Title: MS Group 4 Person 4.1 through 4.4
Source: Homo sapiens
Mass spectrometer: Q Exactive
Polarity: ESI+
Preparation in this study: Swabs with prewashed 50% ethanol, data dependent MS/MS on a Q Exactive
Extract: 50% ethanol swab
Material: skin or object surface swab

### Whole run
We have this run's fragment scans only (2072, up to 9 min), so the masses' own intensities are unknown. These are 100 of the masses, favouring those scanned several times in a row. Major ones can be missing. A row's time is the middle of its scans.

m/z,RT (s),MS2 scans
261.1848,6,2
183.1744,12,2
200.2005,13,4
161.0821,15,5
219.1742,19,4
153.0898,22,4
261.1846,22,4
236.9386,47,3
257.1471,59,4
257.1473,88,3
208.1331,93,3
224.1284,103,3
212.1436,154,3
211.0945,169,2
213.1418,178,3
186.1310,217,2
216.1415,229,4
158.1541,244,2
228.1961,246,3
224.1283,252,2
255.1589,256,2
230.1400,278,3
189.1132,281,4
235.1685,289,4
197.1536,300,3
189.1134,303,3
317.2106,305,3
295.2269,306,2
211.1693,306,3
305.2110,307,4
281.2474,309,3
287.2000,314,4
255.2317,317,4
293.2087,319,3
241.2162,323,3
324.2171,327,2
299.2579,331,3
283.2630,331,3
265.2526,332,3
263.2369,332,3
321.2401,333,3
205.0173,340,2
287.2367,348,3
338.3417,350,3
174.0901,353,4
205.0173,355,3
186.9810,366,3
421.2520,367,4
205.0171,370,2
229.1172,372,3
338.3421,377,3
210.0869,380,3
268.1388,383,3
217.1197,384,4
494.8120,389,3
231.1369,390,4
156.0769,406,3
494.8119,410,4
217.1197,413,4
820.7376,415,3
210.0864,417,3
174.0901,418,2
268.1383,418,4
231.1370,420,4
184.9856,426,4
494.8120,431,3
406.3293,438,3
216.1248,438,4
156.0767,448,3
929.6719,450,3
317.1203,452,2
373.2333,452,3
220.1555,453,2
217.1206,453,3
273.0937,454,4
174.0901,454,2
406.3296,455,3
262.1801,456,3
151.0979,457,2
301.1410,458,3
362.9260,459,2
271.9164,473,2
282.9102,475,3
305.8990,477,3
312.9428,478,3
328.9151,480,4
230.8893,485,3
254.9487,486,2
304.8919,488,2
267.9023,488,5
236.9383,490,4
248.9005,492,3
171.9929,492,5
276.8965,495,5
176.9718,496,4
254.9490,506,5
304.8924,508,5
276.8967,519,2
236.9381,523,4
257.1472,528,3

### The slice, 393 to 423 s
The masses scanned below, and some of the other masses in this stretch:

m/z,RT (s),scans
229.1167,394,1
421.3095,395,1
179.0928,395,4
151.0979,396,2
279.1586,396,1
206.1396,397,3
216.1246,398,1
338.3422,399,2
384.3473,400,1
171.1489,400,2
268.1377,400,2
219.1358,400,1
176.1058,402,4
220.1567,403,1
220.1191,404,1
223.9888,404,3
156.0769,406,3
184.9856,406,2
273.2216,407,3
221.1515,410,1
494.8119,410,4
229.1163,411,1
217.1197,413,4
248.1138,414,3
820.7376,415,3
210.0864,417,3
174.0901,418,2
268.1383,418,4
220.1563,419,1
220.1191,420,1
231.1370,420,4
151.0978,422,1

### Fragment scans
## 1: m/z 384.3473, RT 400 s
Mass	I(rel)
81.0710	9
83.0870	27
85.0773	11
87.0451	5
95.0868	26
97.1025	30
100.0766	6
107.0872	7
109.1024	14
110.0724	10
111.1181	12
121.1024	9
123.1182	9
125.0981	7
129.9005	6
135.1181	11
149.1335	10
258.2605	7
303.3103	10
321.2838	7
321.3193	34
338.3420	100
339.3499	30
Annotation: Ion formula C23H46NO3+; adduct and structure open. This scan alone may not settle the call. Confidence 0.93.
Fragment ions: 338.3420 C22H44NO+ (CH2O2 lost); 149.1335 C11H17+; 135.1181 C10H15+; 123.1182 C9H15+; 121.1024 C9H13+; 111.1181 C8H15+; 109.1024 C8H13+; 100.0766 C5H10NO+; 95.0868 C7H11+; 87.0451 C4H7O2+; 81.0710 C6H9+

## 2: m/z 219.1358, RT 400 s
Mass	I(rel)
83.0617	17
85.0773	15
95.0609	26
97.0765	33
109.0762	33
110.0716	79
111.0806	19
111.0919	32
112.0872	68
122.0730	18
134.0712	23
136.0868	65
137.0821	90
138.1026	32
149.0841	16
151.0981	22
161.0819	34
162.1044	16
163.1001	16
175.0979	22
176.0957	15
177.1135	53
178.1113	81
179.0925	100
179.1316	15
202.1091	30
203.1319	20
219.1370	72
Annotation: Ion formula C10H15N6+; adduct and structure open. Confidence 0.97.
Fragment ions: 219.1370 C10H15N6+ precursor; 202.1091 C10H12N5+ (NH3 lost); 175.0979 C9H11N4+ (CH4N2 lost); 161.0819 C8H9N4+ (C2H6N2 lost); 151.0981 C7H11N4+ (C3H4N2 lost); 138.1026 C7H12N3+ (C3H3N3 lost); 137.0821 C6H9N4+ (C4H6N2 lost); 136.0868 C7H10N3+ (C3H5N3 lost); 134.0712 C7H8N3+ (C3H7N3 lost); 112.0872 C5H10N3+ (C5H5N3 lost); 111.0919 C6H11N2+ (C4H4N4 lost); 110.0716 C5H8N3+ (C5H7N3 lost); 109.0762 C6H9N2+ (C4H6N4 lost); 97.0765 C5H9N2+ (C5H6N4 lost); 95.0609 C5H7N2+ (C5H8N4 lost); 85.0773 C4H9N2+ (C6H6N4 lost)

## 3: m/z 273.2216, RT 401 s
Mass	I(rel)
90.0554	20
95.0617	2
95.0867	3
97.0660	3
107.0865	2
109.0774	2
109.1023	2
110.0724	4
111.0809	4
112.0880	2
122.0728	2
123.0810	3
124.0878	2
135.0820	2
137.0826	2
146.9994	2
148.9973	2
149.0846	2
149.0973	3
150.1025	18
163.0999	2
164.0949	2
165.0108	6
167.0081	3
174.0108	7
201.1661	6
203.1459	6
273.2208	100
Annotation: Best ion formula, uncertain: C19H29O+. This scan alone may not settle the call.

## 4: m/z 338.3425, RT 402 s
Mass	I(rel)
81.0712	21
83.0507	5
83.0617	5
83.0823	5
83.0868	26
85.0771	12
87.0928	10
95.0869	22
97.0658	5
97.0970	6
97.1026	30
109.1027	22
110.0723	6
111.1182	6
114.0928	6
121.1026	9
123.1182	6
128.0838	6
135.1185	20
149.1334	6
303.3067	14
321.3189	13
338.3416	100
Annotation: Ion formula C22H44NO+; adduct and structure open.

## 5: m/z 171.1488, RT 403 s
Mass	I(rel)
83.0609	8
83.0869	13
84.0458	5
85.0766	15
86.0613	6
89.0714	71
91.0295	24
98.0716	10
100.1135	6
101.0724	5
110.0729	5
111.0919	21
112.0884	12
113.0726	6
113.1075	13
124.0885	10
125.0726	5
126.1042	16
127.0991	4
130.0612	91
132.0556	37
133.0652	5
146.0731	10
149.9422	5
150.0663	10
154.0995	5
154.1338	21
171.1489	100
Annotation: Best ion formula, uncertain: C9H19N2O+. The call may need more than this one scan.

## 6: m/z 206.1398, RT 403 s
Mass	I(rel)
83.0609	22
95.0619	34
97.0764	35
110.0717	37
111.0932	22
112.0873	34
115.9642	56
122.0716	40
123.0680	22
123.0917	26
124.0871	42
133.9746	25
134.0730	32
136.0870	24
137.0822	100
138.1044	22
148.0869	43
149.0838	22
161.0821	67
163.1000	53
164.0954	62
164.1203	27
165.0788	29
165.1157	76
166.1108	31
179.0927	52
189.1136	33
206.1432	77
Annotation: Precursor loses NH3 to 189.1136, C2H7N to 161.0821. Fragments with one fitting formula: 148.0869 C8H10N3+, 136.0870 C7H10N3+, 124.0871 C6H10N3+, 123.0917 C7H11N2+, 122.0716 C6H8N3+, 112.0873 C5H10N3+, 110.0717 C5H8N3+, 97.0764 C5H9N2+, 83.0609 C4H7N2+. Commonly read as 110.0717 (histidine immonium), though other structures fit.

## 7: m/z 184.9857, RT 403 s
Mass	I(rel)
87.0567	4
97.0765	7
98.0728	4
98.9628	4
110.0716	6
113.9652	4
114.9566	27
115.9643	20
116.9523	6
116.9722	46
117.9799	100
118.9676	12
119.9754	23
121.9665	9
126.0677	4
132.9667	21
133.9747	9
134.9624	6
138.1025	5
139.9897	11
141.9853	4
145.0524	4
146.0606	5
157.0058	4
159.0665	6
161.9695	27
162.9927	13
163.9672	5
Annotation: Likely inorganic or metal-containing ion. Confidence 0.80.

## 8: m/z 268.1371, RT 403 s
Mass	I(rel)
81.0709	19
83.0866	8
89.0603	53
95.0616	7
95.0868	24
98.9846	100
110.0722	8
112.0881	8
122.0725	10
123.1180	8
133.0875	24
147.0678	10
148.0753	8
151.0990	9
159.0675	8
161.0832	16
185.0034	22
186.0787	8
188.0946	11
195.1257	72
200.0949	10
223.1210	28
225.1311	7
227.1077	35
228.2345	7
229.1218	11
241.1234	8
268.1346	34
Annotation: Fragments with one fitting formula: 89.0603 C4H9O2+. Commonly read as 89.0603 (polyethylene glycol unit), though other structures fit.

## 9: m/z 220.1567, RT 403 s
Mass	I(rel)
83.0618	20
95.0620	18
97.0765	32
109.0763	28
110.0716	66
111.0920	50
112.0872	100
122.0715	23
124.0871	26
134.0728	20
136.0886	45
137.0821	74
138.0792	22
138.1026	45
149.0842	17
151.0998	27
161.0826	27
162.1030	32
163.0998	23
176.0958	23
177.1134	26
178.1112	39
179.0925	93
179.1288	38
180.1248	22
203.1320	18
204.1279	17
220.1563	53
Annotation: Best ion formula, uncertain: C11H18N5+. Confidence 0.52.
Fragment ions: 220.1563 C11H18N5+ precursor; 180.1248 C8H14N5+ (C3H4 lost); 179.1288 C9H15N4+ (C2H3N lost); 162.1030 C9H12N3+ (C2H6N2 lost); 161.0826 C8H9N4+ (C3H9N lost); 138.1026 C7H12N3+ (C4H6N2 lost); 137.0821 C6H9N4+ (C5H9N lost); 124.0871 C6H10N3+ (C5H8N2 lost); 122.0715 C6H8N3+ (C5H10N2 lost); 112.0872 C5H10N3+ (C6H8N2 lost); 111.0920 C6H11N2+ (C5H7N3 lost); 110.0716 C5H8N3+ (C6H10N2 lost); 109.0763 C6H9N2+ (C5H9N3 lost); 97.0765 C5H9N2+ (C6H9N3 lost)

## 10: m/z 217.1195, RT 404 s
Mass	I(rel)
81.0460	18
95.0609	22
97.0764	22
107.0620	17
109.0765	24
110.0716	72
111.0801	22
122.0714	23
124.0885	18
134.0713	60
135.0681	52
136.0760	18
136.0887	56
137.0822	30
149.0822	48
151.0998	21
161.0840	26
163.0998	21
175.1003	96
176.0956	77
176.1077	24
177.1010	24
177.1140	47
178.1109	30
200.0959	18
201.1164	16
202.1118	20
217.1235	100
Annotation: Fragments with one fitting formula: 134.0713 C7H8N3+, 122.0714 C6H8N3+, 110.0716 C5H8N3+, 109.0765 C6H9N2+, 97.0764 C5H9N2+, 95.0609 C5H7N2+. Commonly read as 110.0716 (histidine immonium), though other structures fit.

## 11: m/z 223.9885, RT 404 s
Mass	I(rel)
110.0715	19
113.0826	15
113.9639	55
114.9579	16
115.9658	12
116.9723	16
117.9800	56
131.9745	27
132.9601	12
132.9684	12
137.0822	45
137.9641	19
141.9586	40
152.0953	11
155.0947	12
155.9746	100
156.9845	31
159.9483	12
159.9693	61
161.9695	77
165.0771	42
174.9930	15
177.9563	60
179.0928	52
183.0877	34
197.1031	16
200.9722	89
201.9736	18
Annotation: Likely inorganic or metal-containing ion. Confidence 0.80.

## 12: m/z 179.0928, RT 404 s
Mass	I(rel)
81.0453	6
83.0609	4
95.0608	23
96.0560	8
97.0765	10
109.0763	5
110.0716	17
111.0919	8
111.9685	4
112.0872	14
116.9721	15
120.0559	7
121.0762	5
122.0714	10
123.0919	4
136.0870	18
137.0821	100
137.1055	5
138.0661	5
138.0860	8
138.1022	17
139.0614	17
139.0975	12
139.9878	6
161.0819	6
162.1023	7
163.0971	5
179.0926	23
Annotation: Likely formula C8H10N4O ([M+H]+, ion C8H11N4O+). Confidence 0.83.
Fragment ions: 179.0926 C8H11N4O+ precursor; 161.0819 C8H9N4+ (H2O lost); 139.0614 C5H7N4O+ (C3H4 lost); 138.0661 C6H8N3O+ (C2H3N lost); 137.0821 C6H9N4+ (C2H2O lost); 136.0870 C7H10N3+ (HNCO lost); 122.0714 C6H8N3+ (C2H3NO lost); 121.0762 C7H9N2+ (CH2N2O lost); 120.0559 C6H6N3+ (C2H5NO lost); 112.0872 C5H10N3+ (C3HNO lost); 111.0919 C6H11N2+ (C2N2O lost); 110.0716 C5H8N3+ (C3H3NO lost); 109.0763 C6H9N2+ (C2H2N2O lost); 97.0765 C5H9N2+ (C3H2N2O lost); 96.0560 C4H6N3+ (C4H5NO lost); 95.0608 C5H7N2+ (C3H4N2O lost); 83.0609 C4H7N2+ (C4H4N2O lost); 81.0453 C4H5N2+ (C4H6N2O lost)

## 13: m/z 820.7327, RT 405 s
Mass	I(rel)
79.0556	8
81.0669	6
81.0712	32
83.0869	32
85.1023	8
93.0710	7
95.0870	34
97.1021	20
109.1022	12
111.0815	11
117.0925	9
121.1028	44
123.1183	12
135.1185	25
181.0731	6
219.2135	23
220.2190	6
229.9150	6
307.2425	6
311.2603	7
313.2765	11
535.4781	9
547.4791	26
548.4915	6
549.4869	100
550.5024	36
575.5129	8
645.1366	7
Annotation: Fragments with one fitting formula: 111.0815 C7H11O+, 109.1022 C8H13+, 97.1021 C7H13+.

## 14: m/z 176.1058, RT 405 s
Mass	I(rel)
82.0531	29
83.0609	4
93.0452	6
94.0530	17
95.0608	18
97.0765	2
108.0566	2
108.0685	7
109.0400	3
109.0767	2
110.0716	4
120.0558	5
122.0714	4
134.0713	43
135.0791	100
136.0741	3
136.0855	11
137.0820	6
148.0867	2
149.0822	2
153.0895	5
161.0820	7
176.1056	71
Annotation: Fragments with one fitting formula: 134.0713 C7H8N3+.

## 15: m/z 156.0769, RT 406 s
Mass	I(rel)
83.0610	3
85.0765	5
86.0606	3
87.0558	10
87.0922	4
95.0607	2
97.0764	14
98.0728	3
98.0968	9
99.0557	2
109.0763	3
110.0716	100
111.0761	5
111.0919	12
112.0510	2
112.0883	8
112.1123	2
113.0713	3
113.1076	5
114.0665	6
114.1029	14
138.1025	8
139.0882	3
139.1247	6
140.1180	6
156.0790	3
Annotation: Tentatively histidine, NC(Cc1c[nH]cn1)C(=O)O (C6H9N3O2, [M+H]+). Confidence 0.54.
Possible structures for C6H9N3O2 [M+H]+ (probability): histidine, NC(Cc1c[nH]cn1)C(=O)O: 0.54; other: 0.46
Fragment ions: 156.0790 C6H10N3O2+ precursor; 114.0665 C4H8N3O+ (C2H2O lost); 110.0716 C5H8N3+ (CH2O2 lost); 97.0764 C5H9N2+ (CHNO2 lost); 87.0558 C3H7N2O+ (C3H3NO lost); 85.0765 C4H9N2+ (C2HNO2 lost)

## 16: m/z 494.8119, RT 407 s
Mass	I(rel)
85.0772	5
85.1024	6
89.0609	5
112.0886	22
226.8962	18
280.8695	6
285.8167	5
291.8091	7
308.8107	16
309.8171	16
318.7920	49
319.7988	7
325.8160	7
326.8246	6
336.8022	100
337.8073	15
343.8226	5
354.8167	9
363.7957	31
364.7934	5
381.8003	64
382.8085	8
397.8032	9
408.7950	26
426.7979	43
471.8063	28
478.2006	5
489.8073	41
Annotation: Likely inorganic or metal-containing ion. Confidence 0.80.

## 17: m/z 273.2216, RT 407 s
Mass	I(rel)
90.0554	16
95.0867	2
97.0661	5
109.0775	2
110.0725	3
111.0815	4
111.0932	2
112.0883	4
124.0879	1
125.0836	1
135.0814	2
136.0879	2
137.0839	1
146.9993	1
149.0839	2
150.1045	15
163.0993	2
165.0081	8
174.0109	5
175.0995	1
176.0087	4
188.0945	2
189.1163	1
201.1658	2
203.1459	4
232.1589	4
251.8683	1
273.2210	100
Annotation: Fragments with one fitting formula: 135.0814 C9H11O+, 111.0815 C7H11O+.

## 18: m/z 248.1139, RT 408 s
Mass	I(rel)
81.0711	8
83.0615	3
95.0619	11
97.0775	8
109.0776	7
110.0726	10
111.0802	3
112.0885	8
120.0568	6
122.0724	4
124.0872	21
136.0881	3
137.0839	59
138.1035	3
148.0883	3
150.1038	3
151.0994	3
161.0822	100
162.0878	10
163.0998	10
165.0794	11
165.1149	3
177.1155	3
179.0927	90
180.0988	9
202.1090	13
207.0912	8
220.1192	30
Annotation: Precursor loses CO to 220.1192, CH2O2 to 202.1090. Candidate ion formulas, none certain: C11H14N5O2+, score 0.89. Top candidate: [M+H]+ of C11H13N5O2. Assuming C11H14N5O2+: fragment formulas: 220.1192 C10H14N5O+, 202.1090 C10H12N5+, 179.0927 C8H11N4O+, 161.0822 C8H9N4+, 124.0872 C6H10N3+, 120.0568 C6H6N3+, 81.0711 C6H9+.

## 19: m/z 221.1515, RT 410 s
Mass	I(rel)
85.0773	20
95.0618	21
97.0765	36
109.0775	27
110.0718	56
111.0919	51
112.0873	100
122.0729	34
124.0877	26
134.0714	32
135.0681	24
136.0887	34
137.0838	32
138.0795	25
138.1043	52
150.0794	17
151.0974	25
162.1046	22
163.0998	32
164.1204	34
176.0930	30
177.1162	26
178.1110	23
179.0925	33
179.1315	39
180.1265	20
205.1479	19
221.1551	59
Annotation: Fragments with one fitting formula: 134.0714 C7H8N3+, 112.0873 C5H10N3+, 110.0718 C5H8N3+. Commonly read as 110.0718 (histidine immonium), though other structures fit.

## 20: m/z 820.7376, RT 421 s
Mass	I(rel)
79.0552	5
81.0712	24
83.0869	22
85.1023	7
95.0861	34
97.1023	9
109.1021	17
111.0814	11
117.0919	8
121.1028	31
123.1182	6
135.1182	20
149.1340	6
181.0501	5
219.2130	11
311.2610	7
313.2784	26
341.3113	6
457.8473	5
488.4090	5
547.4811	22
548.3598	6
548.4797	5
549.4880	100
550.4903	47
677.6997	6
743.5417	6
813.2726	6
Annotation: Fragments with one fitting formula: 117.0919 C6H13O2+, 111.0814 C7H11O+, 109.1021 C8H13+, 95.0861 C7H11+.

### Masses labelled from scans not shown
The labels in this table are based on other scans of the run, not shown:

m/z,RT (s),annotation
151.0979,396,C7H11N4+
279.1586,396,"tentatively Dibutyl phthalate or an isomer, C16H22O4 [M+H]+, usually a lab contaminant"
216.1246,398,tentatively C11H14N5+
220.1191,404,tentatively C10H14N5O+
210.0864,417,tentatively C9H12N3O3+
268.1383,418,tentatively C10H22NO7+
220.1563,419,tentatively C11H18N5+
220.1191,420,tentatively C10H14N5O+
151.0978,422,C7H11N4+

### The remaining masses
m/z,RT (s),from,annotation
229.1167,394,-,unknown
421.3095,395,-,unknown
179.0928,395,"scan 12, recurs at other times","probably C8H10N4O [M+H]+ (perhaps background, or a peak's tail)"
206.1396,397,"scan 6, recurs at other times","unknown (perhaps background, or a peak's tail)"
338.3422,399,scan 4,probably C22H44NO+
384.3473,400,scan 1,probably C23H46NO3+
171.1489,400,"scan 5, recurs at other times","tentatively C9H19N2O+ (perhaps background, or a peak's tail)"
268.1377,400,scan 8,unknown
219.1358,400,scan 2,C10H15N6+
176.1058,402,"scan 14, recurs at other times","unknown (perhaps background, or a peak's tail)"
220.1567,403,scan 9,tentatively C11H18N5+
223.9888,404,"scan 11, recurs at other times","probably an inorganic or metal-containing ion (perhaps background, or a peak's tail)"
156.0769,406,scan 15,"tentatively histidine, C6H9N3O2 [M+H]+"
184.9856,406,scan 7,probably an inorganic or metal-containing ion
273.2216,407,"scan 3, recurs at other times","tentatively C19H29O+ (perhaps background, or a peak's tail)"
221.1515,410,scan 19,unknown
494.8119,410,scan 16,probably an inorganic or metal-containing ion
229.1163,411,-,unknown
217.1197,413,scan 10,unknown
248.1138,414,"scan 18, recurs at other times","unknown (perhaps background, or a peak's tail)"
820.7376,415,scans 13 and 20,unknown
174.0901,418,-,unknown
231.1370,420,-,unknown